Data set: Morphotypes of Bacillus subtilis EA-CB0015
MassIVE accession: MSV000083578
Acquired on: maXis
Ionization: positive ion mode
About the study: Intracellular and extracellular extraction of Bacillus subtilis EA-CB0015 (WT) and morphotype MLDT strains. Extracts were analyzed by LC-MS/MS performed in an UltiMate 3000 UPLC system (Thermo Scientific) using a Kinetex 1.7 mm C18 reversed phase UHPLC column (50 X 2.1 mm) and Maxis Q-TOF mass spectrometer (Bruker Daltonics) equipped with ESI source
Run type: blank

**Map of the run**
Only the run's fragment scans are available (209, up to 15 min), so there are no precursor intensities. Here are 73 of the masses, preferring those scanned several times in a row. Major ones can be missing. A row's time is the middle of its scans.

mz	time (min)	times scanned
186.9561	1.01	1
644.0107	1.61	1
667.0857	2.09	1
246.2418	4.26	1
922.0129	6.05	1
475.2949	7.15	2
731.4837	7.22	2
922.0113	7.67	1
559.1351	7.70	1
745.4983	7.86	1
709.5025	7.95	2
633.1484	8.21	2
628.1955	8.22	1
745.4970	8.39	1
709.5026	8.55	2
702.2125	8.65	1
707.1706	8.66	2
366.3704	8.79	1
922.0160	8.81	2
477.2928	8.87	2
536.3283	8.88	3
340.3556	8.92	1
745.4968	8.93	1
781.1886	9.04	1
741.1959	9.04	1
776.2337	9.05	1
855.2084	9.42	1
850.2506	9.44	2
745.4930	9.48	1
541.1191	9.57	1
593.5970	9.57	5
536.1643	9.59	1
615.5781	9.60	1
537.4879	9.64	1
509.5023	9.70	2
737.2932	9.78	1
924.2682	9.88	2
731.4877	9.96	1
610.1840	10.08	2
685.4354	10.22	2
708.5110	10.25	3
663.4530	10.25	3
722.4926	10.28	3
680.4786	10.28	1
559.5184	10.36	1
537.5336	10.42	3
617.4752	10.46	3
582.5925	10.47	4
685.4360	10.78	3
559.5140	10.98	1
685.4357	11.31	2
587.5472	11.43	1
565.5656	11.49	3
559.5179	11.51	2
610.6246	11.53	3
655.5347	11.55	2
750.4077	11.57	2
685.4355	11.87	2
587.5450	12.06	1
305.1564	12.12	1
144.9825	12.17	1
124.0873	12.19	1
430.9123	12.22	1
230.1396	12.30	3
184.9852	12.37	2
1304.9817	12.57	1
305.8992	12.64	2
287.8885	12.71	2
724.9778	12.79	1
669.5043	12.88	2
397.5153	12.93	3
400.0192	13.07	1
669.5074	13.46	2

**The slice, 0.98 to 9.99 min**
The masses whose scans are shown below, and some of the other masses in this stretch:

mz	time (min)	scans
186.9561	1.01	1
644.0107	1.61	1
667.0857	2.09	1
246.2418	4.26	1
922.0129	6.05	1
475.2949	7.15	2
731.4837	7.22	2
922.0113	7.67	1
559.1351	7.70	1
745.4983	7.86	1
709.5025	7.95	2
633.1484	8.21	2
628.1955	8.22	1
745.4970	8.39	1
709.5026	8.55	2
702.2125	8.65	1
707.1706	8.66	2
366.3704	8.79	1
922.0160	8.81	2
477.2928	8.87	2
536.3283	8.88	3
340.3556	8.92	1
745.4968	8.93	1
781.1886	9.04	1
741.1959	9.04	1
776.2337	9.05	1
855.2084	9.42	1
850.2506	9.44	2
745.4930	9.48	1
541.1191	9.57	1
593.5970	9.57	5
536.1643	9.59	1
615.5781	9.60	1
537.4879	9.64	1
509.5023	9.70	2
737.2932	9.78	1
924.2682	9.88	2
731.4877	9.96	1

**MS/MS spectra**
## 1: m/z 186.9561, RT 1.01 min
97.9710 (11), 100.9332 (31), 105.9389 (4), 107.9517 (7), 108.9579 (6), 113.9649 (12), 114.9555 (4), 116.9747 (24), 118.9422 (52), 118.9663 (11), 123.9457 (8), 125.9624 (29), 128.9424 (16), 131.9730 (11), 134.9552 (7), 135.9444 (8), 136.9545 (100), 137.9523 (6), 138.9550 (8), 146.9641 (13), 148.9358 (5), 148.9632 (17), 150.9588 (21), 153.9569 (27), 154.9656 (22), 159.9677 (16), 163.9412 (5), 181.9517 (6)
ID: Likely inorganic or metal-containing ion. (p = 0.80)

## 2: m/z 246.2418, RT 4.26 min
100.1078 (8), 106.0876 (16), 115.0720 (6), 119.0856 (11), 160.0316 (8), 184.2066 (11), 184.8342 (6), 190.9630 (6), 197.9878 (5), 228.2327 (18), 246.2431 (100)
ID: Composition C14H32NO2+; not identified further.

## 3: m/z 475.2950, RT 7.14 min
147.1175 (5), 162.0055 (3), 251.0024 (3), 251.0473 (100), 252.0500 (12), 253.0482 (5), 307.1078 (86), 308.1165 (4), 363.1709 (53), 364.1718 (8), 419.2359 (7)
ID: C28H44O4P+; most likely C28H43O4P as [M+H]+. No structure assigned. (p = 0.89). Class: Organic phosphoric acids and derivatives.
Peaks:
  m/z 147.1175 C11H15+
  m/z 251.0473 C12H12O4P+
  m/z 307.1078 C16H20O4P+
  m/z 363.1709 C20H28O4P+
  m/z 419.2359 C24H36O4P+ (C4H8 lost)

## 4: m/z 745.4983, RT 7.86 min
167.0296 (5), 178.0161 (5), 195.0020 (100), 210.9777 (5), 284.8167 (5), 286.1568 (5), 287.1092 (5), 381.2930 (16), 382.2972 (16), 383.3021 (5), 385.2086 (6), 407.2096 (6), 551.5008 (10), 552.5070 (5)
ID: C38H75NaO10P+; most likely C38H75O10P as [M+Na]+. No structure assigned. (p = 0.95). Class: Glycerophospholipids.
Peaks:
  m/z 195.0020 C3H9NaO6P+

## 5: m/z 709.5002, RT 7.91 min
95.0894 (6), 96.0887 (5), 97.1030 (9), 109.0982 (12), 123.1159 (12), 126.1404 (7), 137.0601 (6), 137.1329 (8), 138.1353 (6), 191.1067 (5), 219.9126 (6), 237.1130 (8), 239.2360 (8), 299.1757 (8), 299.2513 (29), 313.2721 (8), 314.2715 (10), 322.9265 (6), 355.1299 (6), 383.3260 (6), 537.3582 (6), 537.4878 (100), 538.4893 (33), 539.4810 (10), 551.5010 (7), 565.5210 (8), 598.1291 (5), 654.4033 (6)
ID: C37H74O10P+; most likely C37H73O10P as [M+H]+. No structure assigned. (p = 0.75). Class: Glycerophospholipids.
Peaks:
  m/z 123.1159 C9H15+
  m/z 137.0601 C8H9O2+
  m/z 137.1329 C10H17+
  m/z 191.1067 C12H15O2+
  m/z 237.1130 C13H17O4+
  m/z 239.2360 C16H31O+
  m/z 299.1757 C16H28O3P+
  m/z 313.2721 C19H37O3+
  m/z 355.1299 C17H24O6P+
  m/z 537.3582 C27H54O8P+
  m/z 537.4878 C34H65O4+
  m/z 565.5210 C36H69O4+

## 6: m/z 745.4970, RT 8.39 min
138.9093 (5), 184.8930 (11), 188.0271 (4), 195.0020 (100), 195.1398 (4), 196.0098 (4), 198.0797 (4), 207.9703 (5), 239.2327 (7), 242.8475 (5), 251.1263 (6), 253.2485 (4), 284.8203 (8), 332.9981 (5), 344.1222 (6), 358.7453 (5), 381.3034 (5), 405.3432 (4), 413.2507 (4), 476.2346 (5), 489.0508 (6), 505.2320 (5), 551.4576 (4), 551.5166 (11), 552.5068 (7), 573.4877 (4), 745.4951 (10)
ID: C38H75NaO10P+; most likely C38H75O10P as [M+Na]+. No structure assigned. (p = 0.90). Class: Glycerophospholipids.
Peaks:
  m/z 195.0020 C3H9NaO6P+
  m/z 195.1398 C12H19O2+
  m/z 381.3034 C23H41O4+
  m/z 413.2507 C20H38NaO7+
  m/z 745.4951 precursor

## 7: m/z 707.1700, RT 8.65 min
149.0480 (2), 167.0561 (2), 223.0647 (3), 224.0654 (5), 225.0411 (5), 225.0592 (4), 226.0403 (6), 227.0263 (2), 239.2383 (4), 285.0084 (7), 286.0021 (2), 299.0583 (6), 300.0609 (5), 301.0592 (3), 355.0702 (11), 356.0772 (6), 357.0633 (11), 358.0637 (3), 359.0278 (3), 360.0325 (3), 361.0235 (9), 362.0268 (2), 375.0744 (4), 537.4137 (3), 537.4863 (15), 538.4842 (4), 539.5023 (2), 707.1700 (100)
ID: Likely siloxane background ion. This scan alone may not settle the call. (p = 0.93)

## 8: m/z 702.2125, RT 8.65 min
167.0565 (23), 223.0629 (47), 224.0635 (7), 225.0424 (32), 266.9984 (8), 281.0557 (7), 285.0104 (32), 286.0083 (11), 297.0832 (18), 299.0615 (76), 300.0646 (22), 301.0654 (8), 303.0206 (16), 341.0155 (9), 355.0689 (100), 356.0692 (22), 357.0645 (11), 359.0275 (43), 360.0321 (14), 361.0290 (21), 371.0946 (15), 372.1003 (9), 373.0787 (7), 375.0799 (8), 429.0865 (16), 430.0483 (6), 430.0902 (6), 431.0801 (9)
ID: Likely siloxane background ion. (p = 0.95)

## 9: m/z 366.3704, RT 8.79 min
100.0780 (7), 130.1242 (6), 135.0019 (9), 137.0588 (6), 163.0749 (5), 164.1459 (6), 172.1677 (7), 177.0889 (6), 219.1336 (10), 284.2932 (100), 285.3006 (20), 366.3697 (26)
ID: C24H48NO+; most likely C24H47NO as [M+H]+. No structure assigned. This scan alone may not settle the call. (p = 0.84).
Ranked candidates for C24H47NO [M+H]+:
  N-cyclohexyloctadecanamide, CCCCCCCCCCCCCCCCCC(=O)NC1CCCCC1 (23%)
  not listed (77%)
Peaks:
  m/z 130.1242 C7H16NO+
  m/z 284.2932 C18H38NO+ (C6H10 lost)

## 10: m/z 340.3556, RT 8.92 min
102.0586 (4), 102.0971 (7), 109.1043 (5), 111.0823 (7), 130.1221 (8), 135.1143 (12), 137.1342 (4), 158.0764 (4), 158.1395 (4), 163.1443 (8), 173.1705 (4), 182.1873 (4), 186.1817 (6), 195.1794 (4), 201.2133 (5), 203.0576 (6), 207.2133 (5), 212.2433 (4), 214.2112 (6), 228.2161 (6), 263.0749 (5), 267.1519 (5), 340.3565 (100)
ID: Tentative composition C22H46NO+. This scan alone may not settle the call.

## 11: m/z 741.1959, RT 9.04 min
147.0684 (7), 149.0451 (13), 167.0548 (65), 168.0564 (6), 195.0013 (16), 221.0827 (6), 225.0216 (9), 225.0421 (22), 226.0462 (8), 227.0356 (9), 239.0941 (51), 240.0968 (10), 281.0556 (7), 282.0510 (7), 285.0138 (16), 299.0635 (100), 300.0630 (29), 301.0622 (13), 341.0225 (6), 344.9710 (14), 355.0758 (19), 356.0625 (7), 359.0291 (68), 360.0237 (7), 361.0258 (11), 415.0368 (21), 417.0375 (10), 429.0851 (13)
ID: Likely siloxane background ion. (p = 0.95)

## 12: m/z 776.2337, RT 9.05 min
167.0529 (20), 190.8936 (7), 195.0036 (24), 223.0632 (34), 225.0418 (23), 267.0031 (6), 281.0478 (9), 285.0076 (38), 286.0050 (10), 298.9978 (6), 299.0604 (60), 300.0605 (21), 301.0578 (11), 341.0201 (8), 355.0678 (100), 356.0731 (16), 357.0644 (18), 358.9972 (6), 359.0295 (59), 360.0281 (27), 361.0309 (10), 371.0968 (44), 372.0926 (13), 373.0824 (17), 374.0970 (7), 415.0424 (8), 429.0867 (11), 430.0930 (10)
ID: Likely siloxane background ion. (p = 0.95)

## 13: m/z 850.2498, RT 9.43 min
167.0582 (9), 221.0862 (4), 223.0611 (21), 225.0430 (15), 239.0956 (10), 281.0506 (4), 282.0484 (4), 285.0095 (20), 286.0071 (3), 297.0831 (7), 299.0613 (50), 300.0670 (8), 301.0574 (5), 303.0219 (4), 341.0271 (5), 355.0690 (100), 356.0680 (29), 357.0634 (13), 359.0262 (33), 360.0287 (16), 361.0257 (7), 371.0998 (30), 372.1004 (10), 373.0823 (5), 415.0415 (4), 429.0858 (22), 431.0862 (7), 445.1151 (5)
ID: Likely siloxane background ion. (p = 0.95)

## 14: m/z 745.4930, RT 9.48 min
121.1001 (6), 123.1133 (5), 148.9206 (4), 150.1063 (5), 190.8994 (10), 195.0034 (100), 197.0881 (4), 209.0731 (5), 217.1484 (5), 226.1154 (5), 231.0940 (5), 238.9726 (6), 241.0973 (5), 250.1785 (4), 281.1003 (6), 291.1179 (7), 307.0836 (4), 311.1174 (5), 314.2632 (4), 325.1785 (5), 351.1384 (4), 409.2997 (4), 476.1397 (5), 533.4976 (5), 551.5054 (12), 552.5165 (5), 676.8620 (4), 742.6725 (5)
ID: Tentative composition C38H75NaO10P+.
Peaks:
  m/z 195.0034 C3H9NaO6P+
  m/z 533.4976 C35H65O3+

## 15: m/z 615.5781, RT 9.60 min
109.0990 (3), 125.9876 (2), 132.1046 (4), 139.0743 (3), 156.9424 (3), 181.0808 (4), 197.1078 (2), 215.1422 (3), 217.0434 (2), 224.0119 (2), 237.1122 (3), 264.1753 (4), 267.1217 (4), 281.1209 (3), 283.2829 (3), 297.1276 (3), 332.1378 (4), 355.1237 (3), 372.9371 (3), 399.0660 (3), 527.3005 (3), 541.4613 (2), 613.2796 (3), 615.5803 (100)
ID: Composition C38H76N2NaO2+; not identified further. This ion alone may not settle the call.

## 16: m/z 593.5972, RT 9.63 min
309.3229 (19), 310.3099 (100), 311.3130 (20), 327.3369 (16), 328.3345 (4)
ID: Tentatively CCCCCCCCCCCCCCCCCC(=O)NCCNC(=O)CCCCCCCCCCCCCCCCC or a related isomer (C38H76N2O2, [M+H]+). This scan alone may not settle the call. (p = 0.60).
Peaks:
  m/z 310.3099 C20H40NO+
  m/z 327.3369 C20H43N2O+

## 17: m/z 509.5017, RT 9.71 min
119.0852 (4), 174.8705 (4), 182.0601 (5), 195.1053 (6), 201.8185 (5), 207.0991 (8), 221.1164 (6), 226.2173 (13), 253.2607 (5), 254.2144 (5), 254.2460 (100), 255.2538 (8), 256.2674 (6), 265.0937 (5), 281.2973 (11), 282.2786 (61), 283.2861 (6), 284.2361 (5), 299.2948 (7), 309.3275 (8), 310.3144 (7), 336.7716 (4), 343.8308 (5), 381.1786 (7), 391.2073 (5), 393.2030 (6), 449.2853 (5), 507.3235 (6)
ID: Composition C32H65N2O2+; not identified further. This scan alone may not settle the call.

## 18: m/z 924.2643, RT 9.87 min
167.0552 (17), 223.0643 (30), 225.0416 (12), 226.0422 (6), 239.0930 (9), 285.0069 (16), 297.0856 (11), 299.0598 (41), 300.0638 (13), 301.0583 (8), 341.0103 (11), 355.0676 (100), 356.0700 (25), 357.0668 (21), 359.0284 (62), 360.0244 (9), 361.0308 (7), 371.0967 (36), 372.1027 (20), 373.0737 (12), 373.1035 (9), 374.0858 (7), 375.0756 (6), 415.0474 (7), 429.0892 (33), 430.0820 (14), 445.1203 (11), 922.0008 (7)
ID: Likely siloxane background ion. (p = 0.95)

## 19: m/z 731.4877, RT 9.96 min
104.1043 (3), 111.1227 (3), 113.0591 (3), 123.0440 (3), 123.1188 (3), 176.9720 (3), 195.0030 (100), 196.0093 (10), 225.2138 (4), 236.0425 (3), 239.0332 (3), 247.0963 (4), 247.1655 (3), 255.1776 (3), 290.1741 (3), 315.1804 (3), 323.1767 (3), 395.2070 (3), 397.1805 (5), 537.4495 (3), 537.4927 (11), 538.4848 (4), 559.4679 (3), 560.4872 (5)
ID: Tentative composition C37H73NaO10P+.
Peaks:
  m/z 195.0030 C3H9NaO6P+
  m/z 537.4927 C34H65O4+

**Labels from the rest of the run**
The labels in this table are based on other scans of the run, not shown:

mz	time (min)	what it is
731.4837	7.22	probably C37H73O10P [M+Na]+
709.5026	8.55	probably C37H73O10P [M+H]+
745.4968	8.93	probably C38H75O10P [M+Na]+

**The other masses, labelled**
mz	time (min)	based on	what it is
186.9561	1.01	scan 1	probably an inorganic or metal-containing ion
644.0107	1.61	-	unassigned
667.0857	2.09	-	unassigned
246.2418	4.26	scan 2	probably C14H32NO2+
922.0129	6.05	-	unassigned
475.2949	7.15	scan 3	probably C28H43O4P [M+H]+
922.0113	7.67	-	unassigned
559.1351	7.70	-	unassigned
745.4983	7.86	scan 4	probably C38H75O10P [M+Na]+
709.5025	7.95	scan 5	probably C37H73O10P [M+H]+
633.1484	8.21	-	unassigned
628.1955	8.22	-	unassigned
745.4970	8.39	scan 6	probably C38H75O10P [M+Na]+
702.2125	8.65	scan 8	probably a siloxane background ion
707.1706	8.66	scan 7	probably a siloxane background ion
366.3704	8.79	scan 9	probably C24H47NO [M+H]+
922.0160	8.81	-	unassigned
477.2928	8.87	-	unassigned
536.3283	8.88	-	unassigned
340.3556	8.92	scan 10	tentatively C22H46NO+
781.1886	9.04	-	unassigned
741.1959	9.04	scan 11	probably a siloxane background ion
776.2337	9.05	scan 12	probably a siloxane background ion
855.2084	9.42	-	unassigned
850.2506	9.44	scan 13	probably a siloxane background ion
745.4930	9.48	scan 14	tentatively C38H75NaO10P+
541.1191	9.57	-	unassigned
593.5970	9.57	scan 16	tentatively CCCCCCCCCCCCCCCCCC(=O)NCCNC(=O)CCCCCCCCCCCCCCCCC or an isomer, C38H76N2O2 [M+H]+, usually a lab contaminant
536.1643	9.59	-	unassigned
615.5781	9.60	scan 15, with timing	probably [M+Na]+ of the molecule that gives 593.5970 (C38H76N2O2), usually a lab contaminant
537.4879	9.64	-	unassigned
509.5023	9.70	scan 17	probably C32H65N2O2+
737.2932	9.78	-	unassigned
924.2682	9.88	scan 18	probably a siloxane background ion
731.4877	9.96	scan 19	tentatively C37H73NaO10P+

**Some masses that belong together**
- At 9.57 min, 2 masses probably come from one molecule, tentatively CCCCCCCCCCCCCCCCCC(=O)NCCNC(=O)CCCCCCCCCCCCCCCCC or an isomer (C38H76N2O2), usually a lab contaminant: 593.5970 [M+H]+ and 615.5781 [M+Na]+.